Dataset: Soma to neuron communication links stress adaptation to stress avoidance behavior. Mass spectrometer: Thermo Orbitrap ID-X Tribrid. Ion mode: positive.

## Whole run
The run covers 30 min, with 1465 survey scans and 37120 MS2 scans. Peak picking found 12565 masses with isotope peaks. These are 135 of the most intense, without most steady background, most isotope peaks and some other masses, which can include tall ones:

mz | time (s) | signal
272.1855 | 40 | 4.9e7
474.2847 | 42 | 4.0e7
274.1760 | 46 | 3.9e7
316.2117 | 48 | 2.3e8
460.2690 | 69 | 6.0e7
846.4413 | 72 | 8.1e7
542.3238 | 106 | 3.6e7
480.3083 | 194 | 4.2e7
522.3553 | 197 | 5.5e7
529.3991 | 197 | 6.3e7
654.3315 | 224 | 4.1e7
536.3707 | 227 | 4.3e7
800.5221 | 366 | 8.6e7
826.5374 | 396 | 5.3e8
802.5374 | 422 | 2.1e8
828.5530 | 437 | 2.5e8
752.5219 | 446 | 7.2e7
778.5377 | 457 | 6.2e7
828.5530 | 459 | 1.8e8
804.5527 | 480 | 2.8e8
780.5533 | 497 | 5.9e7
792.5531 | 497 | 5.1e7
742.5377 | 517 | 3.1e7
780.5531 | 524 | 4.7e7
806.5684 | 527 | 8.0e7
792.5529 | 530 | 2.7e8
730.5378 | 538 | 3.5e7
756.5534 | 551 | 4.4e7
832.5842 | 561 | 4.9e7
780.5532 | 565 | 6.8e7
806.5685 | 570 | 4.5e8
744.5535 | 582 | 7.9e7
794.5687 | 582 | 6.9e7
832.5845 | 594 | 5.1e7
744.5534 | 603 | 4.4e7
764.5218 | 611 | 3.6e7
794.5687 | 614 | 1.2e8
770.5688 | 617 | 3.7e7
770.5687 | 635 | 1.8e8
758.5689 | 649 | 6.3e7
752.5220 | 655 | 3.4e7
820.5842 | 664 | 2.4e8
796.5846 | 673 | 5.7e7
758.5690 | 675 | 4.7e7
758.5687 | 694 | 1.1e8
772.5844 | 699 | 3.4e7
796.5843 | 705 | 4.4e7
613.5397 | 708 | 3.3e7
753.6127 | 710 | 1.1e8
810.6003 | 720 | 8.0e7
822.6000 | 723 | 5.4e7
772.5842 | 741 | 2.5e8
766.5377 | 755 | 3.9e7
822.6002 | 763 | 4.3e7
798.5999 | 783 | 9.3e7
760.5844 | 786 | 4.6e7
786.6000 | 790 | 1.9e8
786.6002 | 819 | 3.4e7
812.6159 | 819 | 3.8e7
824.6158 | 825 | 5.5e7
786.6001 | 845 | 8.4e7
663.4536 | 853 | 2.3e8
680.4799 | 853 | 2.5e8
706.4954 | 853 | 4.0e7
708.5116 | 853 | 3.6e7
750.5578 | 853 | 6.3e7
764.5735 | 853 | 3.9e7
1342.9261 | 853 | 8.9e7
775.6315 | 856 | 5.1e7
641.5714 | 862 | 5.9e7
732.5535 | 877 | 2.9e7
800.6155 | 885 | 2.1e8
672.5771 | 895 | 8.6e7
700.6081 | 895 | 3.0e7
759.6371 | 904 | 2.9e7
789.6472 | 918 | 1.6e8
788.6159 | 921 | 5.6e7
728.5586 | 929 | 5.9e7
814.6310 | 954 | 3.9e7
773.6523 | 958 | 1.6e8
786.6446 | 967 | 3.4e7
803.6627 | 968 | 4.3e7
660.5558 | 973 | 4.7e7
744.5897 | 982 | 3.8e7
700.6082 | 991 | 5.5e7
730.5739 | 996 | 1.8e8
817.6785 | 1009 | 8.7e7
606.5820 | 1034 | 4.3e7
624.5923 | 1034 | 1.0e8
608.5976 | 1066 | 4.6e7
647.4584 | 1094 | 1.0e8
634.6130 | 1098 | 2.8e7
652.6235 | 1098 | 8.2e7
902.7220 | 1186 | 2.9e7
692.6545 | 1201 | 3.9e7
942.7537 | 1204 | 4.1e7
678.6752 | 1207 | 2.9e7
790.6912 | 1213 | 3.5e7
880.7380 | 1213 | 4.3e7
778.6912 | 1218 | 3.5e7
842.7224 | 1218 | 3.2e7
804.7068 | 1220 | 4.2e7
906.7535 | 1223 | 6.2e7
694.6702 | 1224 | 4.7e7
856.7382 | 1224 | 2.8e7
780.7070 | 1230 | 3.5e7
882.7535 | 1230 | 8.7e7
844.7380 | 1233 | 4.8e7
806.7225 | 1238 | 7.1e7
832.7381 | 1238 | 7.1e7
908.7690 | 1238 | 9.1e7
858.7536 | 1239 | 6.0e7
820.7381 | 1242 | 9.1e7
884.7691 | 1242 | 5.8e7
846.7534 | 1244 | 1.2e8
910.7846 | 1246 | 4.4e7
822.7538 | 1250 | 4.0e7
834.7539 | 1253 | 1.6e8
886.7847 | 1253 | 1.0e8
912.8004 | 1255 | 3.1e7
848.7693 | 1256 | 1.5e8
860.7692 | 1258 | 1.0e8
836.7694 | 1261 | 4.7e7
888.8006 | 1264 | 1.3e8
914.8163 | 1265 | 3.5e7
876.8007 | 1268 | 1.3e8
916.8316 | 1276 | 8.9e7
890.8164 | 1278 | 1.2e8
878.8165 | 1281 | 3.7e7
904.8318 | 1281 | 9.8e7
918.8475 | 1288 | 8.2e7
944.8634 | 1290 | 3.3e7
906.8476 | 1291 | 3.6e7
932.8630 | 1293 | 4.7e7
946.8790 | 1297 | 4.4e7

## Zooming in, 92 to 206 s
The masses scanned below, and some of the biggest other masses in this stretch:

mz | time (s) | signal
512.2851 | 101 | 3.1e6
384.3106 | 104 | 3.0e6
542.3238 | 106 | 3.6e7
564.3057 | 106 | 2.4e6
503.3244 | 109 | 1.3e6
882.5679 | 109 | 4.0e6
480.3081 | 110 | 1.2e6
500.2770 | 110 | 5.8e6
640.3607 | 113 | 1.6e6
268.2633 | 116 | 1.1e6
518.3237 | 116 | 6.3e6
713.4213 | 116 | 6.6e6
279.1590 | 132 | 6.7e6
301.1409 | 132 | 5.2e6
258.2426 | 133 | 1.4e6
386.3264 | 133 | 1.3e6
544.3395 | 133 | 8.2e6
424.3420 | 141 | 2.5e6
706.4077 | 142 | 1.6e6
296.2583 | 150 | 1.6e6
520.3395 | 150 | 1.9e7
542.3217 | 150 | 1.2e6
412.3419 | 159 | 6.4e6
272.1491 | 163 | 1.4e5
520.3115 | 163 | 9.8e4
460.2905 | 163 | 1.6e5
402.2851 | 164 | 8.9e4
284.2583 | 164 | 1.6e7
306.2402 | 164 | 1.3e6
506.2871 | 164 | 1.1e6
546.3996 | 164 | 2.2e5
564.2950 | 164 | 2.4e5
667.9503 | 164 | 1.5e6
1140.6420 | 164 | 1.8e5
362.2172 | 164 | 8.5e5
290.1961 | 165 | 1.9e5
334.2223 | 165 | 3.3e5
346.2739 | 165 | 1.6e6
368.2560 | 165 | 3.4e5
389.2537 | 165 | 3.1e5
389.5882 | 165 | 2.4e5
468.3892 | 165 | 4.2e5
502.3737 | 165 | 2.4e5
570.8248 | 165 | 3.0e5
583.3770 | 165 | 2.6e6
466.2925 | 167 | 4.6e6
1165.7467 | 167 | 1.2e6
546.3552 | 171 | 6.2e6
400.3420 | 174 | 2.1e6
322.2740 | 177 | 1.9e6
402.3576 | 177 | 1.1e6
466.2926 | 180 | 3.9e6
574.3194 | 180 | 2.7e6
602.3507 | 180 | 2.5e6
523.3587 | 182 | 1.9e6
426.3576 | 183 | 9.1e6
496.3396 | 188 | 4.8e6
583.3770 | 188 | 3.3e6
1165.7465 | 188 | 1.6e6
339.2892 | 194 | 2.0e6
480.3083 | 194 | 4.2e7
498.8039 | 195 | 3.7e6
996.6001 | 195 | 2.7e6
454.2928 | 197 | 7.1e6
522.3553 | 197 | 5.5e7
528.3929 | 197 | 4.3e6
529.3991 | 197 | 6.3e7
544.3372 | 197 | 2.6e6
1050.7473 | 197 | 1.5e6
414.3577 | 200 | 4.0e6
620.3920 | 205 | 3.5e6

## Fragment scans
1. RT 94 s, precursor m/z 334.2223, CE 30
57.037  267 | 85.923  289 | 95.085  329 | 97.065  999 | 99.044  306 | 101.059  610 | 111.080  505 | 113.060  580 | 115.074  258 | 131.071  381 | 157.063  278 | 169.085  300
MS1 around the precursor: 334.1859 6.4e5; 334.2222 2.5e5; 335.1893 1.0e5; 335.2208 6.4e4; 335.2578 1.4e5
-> C16H32NO6+; most likely C16H28O6 as [M+NH4]+. No structure assigned. Confidence 0.74. The spectrum may be mixed.
Annotated peaks:
- 169.085 C9H13O3+
- 131.071 C6H11O3+
- 115.074 C6H11O2+
- 113.060 C6H9O2+
- 111.080 C7H11O+
- 101.059 C5H9O2+
- 99.044 C5H7O2+
- 97.065 C6H9O+
- 95.085 C7H11+

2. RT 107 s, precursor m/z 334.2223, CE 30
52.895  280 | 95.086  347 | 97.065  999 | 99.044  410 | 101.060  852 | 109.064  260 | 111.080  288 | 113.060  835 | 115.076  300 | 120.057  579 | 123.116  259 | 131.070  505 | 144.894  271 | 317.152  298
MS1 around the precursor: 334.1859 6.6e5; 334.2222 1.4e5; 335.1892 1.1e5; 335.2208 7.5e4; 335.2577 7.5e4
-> Best ion formula, uncertain: C16H32NO6+. Confidence 0.73. The spectrum may be mixed.
Annotated peaks:
- 131.070 C6H11O3+
- 123.116 C9H15+
- 120.057 C8H8O+•
- 115.076 C6H11O2+
- 113.060 C6H9O2+
- 111.080 C7H11O+
- 109.064 C7H9O+
- 101.060 C5H9O2+
- 99.044 C5H7O2+
- 97.065 C6H9O+
- 95.086 C7H11+

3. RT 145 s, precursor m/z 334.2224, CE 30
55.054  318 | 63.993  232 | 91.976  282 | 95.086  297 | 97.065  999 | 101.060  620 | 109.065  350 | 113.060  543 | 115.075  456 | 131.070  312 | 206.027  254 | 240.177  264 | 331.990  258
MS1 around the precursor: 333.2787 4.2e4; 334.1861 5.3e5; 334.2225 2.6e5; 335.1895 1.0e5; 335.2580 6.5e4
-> C16H32NO6+; most likely C16H28O6 as [M+NH4]+. No structure assigned. Confidence 0.71. The spectrum may be mixed.
Annotated peaks:
- 131.070 C6H11O3+
- 115.075 C6H11O2+
- 113.060 C6H9O2+
- 109.065 C7H9O+
- 101.060 C5H9O2+
- 97.065 C6H9O+
- 95.086 C7H11+
- 55.054 C4H7+

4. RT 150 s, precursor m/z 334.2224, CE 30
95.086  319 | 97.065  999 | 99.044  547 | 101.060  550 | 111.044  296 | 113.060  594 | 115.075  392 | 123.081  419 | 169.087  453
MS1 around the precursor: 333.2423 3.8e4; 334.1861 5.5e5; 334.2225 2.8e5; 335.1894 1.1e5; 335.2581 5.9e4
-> The ion is C16H32NO6+. This scan alone may not settle the call. Confidence 0.90. The spectrum may be mixed.
Annotated peaks:
- 123.081 C8H11O+
- 115.075 C6H11O2+
- 113.060 C6H9O2+
- 111.044 C6H7O2+
- 101.060 C5H9O2+
- 99.044 C5H7O2+
- 97.065 C6H9O+
- 95.086 C7H11+

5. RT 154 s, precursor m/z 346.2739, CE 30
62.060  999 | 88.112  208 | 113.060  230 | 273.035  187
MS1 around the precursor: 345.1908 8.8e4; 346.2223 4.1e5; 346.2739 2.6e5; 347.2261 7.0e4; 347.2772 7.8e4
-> The ion is C22H36NO2+. Confidence 0.93.
Annotated peaks:
- 113.060 C6H9O2+
- 88.112 C5H14N+
- 62.060 C2H8NO+

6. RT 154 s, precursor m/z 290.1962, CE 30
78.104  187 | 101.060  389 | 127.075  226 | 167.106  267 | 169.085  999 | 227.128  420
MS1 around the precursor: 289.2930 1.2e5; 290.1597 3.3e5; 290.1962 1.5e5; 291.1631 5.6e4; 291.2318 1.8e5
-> C14H28NO5+; most likely C14H24O5 as [M+NH4]+. No structure assigned. Much of the strong signal is not assigned to this ion. The spectrum may be mixed.

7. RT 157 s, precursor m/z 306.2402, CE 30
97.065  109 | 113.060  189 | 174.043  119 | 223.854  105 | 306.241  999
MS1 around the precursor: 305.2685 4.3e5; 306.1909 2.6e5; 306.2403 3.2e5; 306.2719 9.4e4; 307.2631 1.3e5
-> A weak lead: NAE 15:1, C17H33NO2, [M+Na]+. This ion alone may not settle the call. Confidence 0.84. The spectrum may be mixed.
Annotated peaks:
- 306.241 precursor
- 113.060 C6H9O2+
- 97.065 C6H9O+

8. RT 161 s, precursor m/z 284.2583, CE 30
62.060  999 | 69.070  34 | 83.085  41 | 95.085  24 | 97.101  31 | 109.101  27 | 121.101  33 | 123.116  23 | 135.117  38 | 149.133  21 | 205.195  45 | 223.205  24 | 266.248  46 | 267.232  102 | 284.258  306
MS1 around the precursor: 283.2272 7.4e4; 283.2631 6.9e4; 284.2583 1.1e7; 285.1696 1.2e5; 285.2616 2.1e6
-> Comes out with scan 7, and the two masses fit one molecule, C17H33NO2, as [M+Na]+ there and [M+H]+ here. N-acylethanolamine; NAE 15:1; C17H33NO2; [M+H]+. The chain is known only by its carbons and double bonds.
Annotated peaks:
- 284.258 precursor
- 267.232 C17H31O2+ loss of NH3
- 266.248 C17H32NO+ loss of H2O
- 205.195 C15H25+
- 83.085 C6H11+
- 62.060 C2H8NO+

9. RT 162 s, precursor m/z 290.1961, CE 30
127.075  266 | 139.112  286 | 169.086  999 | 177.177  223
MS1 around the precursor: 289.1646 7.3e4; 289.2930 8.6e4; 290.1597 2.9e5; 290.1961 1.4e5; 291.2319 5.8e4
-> Best ion formula, uncertain: C14H28NO5+. This scan alone may not settle the call. Much of the strong signal is not assigned to this ion. The spectrum may be mixed.

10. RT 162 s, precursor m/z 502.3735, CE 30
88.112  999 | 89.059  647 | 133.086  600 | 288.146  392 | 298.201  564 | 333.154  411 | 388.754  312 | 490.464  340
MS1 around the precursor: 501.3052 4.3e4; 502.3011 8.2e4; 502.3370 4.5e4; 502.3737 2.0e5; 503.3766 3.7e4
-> The ion is C27H52NO7+. This scan alone may not settle the call. Confidence 0.97.
Annotated peaks:
- 298.201 C16H28NO4+

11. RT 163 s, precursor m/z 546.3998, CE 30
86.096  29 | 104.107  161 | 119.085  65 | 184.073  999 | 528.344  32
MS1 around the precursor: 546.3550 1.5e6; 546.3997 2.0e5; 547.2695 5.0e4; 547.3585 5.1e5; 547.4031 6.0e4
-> Small ions: 119.085 C9H11+, 104.107 C5H14NO+. Commonly read as 104.107 (choline), though other structures fit. The spectrum may be mixed.

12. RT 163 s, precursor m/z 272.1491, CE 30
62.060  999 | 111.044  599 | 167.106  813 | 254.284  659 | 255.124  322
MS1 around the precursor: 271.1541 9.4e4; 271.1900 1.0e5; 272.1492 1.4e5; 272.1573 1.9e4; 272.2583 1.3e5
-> Best ion formula, uncertain: C13H22NO5+. Confidence 0.69. The spectrum may be mixed.
Annotated peaks:
- 167.106 C10H15O2+
- 111.044 C6H7O2+

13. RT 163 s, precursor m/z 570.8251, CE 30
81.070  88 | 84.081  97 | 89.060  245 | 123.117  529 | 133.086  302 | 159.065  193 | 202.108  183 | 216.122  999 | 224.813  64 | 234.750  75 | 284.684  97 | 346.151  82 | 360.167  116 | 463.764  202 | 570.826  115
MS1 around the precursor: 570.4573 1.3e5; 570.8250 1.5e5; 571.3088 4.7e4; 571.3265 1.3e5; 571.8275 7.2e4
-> Small ions: 159.065 C7H11O4+, 133.086 C6H13O3+, 123.117 C9H15+, 89.060 C4H9O2+, 84.081 C5H10N+, 81.070 C6H9+. Commonly read as 133.086 (polyethylene glycol unit), 89.060 (polyethylene glycol unit), though other structures fit. The spectrum may be mixed.

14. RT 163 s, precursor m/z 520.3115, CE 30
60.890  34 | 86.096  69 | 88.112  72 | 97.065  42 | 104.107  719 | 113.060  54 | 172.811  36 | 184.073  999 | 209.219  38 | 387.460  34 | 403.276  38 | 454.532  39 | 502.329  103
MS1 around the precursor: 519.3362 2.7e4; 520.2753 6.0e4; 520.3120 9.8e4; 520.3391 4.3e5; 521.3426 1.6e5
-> Small ions: 113.060 C6H9O2+, 104.107 C5H14NO+, 88.112 C5H14N+, 86.096 C5H12N+. Commonly read as 104.107 (choline), though other structures fit. The spectrum may be mixed.

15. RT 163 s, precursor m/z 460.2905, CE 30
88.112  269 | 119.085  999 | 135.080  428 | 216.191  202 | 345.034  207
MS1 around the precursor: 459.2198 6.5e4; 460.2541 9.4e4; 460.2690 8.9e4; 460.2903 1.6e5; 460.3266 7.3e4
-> Candidate ion formulas, none certain: C23H42NO8+ 0.66. Under C23H42NO8+: assigned product ions: 135.080 C9H11O+, 119.085 C9H11+. The spectrum may be mixed.

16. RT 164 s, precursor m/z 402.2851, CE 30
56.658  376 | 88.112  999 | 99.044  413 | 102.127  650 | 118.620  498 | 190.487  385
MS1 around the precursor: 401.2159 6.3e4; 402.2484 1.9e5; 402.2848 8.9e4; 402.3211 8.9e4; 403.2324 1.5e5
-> Best ion formula, uncertain: C21H40NO6+. Confidence 0.70. The spectrum may be mixed.
Annotated peaks:
- 102.127 C6H16N+
- 99.044 C5H7O2+
- 88.112 C5H14N+

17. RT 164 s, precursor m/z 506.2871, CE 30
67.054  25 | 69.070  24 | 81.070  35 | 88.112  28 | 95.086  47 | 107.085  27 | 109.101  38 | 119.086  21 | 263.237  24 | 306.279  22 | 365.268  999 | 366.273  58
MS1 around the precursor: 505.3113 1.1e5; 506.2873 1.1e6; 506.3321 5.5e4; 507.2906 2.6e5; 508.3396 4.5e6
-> Best ion formula, uncertain: C24H45NO8P+. Confidence 0.65.
Annotated peaks:
- 365.268 C22H37O4+
- 95.086 C7H11+

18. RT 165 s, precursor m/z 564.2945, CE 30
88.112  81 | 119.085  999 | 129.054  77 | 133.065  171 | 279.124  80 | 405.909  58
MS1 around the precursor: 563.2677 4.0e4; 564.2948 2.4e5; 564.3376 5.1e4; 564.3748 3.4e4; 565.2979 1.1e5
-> Best ion formula, uncertain: C33H42NO7+. Confidence 0.60.
Annotated peaks:
- 133.065 C9H9O+
- 129.054 C6H9O3+
- 119.085 C9H11+

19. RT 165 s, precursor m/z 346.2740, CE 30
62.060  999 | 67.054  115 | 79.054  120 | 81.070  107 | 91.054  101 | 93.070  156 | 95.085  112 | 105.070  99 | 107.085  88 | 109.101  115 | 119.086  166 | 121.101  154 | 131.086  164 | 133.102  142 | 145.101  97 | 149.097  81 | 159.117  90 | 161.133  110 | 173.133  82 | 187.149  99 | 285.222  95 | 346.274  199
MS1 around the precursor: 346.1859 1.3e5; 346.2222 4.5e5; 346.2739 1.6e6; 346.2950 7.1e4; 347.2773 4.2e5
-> N-acylethanolamine; NAE 20:5; C22H35NO2; [M+H]+. The chain is known only by its carbons and double bonds.
Annotated peaks:
- 346.274 precursor
- 187.149 C14H19+
- 173.133 C13H17+
- 161.133 C12H17+
- 159.117 C12H15+
- 149.097 C10H13O+
- 145.101 C11H13+
- 133.102 C10H13+
- 131.086 C10H11+
- 121.101 C9H13+
- 119.086 C9H11+
- 109.101 C8H13+
- 107.085 C8H11+
- 105.070 C8H9+
- 95.085 C7H11+
- 93.070 C7H9+
- 91.054 C7H7+
- 81.070 C6H9+
- 79.054 C6H7+
- 67.054 C5H7+
- 62.060 C2H8NO+

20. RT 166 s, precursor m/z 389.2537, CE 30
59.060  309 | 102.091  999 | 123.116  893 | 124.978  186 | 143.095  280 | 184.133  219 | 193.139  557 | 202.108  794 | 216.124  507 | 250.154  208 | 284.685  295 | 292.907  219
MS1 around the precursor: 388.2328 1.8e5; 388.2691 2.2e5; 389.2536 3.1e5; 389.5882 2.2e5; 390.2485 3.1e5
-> Small ions: 123.116 C9H15+, 102.091 C5H12NO+, 59.060 C2H7N2+. The spectrum may be mixed.

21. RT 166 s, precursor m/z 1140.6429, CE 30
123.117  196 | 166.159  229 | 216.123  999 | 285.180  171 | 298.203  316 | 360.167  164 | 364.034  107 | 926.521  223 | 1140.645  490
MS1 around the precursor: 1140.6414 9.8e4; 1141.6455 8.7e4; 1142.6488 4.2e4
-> Small ions: 166.159 C11H20N+, 123.117 C9H15+.

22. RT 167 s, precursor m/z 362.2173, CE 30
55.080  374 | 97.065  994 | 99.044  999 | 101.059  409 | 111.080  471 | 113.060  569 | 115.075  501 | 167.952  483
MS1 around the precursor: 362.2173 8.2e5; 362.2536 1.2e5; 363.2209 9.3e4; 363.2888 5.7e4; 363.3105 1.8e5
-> C17H32NO7+; most likely C17H28O7 as [M+NH4]+. No structure assigned. Confidence 0.71.
Annotated peaks:
- 115.075 C6H11O2+
- 113.060 C6H9O2+
- 111.080 C7H11O+
- 101.059 C5H9O2+
- 99.044 C5H7O2+
- 97.065 C6H9O+
Candidates for C17H28O7 [M+NH4]+, with the chance of each:
- [6-oxo-6-(2-prop-2-enoyloxyethoxy)hexyl] 6-hydroxyhexanoate, C=CC(=O)OCCOC(=O)CCCCCOC(=O)CCCCCO: 0.11
- C=CC(=O)OCCCOC(C1COC(C)(C)O1)C1COC(C)(C)O1: 0.04
- none of these: 0.85

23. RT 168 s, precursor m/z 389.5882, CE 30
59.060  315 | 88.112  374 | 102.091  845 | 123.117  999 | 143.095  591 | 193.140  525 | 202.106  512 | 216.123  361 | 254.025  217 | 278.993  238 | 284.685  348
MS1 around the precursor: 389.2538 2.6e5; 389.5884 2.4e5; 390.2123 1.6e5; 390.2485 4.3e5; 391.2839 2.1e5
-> Small ions: 123.117 C9H15+, 102.091 C5H12NO+, 88.112 C5H14N+, 59.060 C2H7N2+. The spectrum may be mixed.

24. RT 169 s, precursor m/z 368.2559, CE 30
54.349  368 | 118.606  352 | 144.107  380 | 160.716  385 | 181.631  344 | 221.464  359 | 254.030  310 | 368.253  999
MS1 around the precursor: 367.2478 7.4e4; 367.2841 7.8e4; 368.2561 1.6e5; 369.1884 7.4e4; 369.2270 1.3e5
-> Elutes with scan 19, and the two masses fit one molecule, C22H35NO2, as [M+H]+ there and [M+Na]+ here. The ion is then C22H35NNaO2+.

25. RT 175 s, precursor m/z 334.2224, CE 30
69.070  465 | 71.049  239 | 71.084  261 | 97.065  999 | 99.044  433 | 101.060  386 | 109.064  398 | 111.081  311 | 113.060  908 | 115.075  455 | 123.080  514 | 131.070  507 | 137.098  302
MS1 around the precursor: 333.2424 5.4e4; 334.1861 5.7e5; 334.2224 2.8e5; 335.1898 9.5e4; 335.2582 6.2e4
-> C16H32NO6+; most likely C16H28O6 as [M+NH4]+. No structure assigned. Confidence 0.74. The spectrum may be mixed.
Annotated peaks:
- 131.070 C6H11O3+
- 123.080 C8H11O+
- 115.075 C6H11O2+
- 113.060 C6H9O2+
- 111.081 C7H11O+
- 109.064 C7H9O+
- 101.060 C5H9O2+
- 99.044 C5H7O2+
- 97.065 C6H9O+
- 71.049 C4H7O+
- 69.070 C5H9+

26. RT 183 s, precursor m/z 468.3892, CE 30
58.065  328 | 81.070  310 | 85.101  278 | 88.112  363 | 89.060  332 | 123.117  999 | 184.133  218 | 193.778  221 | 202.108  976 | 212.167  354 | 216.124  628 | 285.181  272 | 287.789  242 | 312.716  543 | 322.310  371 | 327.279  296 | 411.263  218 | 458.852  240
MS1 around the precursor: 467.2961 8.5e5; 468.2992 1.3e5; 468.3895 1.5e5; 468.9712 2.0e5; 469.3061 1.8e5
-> Best ion formula, uncertain: C24H54NO7+. This scan alone may not settle the call. The spectrum may be mixed.

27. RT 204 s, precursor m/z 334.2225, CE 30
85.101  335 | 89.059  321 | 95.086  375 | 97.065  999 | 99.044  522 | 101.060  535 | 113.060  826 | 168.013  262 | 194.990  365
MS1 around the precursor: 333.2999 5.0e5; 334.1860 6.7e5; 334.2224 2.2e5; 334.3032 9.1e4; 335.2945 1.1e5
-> Best ion formula, uncertain: C16H32NO6+. Confidence 0.82. The spectrum may be mixed.
Annotated peaks:
- 113.060 C6H9O2+
- 101.060 C5H9O2+
- 99.044 C5H7O2+
- 97.065 C6H9O+
- 95.086 C7H11+
- 89.059 C4H9O2+
- 85.101 C6H13+

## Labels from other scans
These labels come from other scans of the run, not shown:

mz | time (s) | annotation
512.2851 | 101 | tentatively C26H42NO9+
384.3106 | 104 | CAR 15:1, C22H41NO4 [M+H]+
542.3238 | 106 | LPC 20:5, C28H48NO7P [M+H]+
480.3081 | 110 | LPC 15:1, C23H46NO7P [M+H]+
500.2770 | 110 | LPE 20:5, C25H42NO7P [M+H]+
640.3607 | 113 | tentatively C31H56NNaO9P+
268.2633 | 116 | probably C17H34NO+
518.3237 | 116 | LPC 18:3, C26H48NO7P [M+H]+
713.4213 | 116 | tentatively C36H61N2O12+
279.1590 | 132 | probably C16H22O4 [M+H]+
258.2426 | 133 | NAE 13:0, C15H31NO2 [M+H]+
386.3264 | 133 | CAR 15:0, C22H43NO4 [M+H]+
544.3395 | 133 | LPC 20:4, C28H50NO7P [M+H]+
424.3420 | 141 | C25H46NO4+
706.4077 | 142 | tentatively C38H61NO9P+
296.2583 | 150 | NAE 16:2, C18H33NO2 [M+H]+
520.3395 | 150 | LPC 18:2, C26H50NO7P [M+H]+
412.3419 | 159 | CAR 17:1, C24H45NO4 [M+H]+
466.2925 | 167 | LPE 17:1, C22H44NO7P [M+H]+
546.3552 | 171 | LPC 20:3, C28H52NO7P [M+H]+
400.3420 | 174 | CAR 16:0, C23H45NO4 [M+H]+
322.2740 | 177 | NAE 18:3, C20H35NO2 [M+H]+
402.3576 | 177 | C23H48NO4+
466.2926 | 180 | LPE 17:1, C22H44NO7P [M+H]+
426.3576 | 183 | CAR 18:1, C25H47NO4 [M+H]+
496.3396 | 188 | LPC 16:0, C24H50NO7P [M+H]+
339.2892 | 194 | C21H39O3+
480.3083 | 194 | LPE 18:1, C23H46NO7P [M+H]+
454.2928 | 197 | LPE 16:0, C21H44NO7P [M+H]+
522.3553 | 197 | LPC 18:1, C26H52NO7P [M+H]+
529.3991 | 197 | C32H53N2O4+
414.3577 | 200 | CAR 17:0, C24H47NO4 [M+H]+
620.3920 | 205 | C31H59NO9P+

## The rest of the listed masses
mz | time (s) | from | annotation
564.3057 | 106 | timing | probably [M+Na]+ of the molecule that gives 542.3238 (LPC 20:5)
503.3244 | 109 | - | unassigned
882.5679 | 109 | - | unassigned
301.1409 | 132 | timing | probably [M+Na]+ of the molecule that gives 279.1590 (C16H22O4)
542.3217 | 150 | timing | probably [M+Na]+ of the molecule that gives 520.3395 (LPC 18:2)
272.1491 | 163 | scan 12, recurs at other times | tentatively C13H22NO5+ (the spectrum may be mixed) (perhaps background, or a peak's tail)
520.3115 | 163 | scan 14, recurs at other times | unassigned (perhaps background, or a peak's tail)
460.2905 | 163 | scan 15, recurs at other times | unassigned (perhaps background, or a peak's tail)
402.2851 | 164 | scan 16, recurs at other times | tentatively C21H40NO6+ (the spectrum may be mixed) (perhaps background, or a peak's tail)
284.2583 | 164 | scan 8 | NAE 15:1, C17H33NO2 [M+H]+
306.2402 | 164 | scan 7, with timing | probably [M+Na]+ of the molecule that gives 284.2583 (NAE 15:1)
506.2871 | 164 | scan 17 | tentatively C24H45NO8P+
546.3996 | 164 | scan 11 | unassigned
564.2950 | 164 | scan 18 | tentatively C33H42NO7+
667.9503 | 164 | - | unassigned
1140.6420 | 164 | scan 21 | unassigned
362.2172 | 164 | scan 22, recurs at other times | probably C17H28O7 [M+NH4]+ (perhaps background, or a peak's tail)
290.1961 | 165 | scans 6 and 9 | probably C14H24O5 [M+NH4]+ (the spectrum may be mixed)
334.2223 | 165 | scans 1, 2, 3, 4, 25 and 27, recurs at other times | probably C16H28O6 [M+NH4]+ (the spectrum may be mixed) (perhaps background, or a peak's tail)
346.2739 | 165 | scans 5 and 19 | NAE 20:5, C22H35NO2 [M+H]+
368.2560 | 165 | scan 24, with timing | probably [M+Na]+ of the molecule that gives 346.2739 (NAE 20:5)
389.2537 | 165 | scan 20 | unassigned
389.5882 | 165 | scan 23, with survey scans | probably an isotope peak of 389.2537
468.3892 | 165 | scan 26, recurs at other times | tentatively C24H54NO7+ (the spectrum may be mixed) (perhaps background, or a peak's tail)
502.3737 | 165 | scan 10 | probably C27H52NO7+
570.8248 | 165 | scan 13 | unassigned
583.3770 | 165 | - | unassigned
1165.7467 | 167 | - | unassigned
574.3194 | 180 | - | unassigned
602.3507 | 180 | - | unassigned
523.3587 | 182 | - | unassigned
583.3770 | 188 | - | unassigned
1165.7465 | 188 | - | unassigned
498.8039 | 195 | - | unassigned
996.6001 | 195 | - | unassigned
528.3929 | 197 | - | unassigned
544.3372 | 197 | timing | probably [M+Na]+ of the molecule that gives 522.3553 (LPC 18:1)
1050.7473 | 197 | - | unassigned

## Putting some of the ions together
- At 106 s, 2 masses probably come from one molecule, LPC 20:5 (C28H48NO7P): 542.3238 [M+H]+ and 564.3057 [M+Na]+.
- At 132 s, 2 masses probably come from one molecule, C16H22O4: 279.1590 [M+H]+ and 301.1409 [M+Na]+.
- At 150 s, 2 masses probably come from one molecule, LPC 18:2 (C26H50NO7P): 520.3395 [M+H]+ and 542.3217 [M+Na]+.
- At 164 s, 2 masses probably come from one molecule, NAE 15:1 (C17H33NO2): 284.2583 [M+H]+ and 306.2402 [M+Na]+.
- At 165 s, 2 masses probably come from one molecule, NAE 20:5 (C22H35NO2): 346.2739 [M+H]+ and 368.2560 [M+Na]+.
- At 197 s, 2 masses probably come from one molecule, LPC 18:1 (C26H52NO7P): 522.3553 [M+H]+ and 544.3372 [M+Na]+.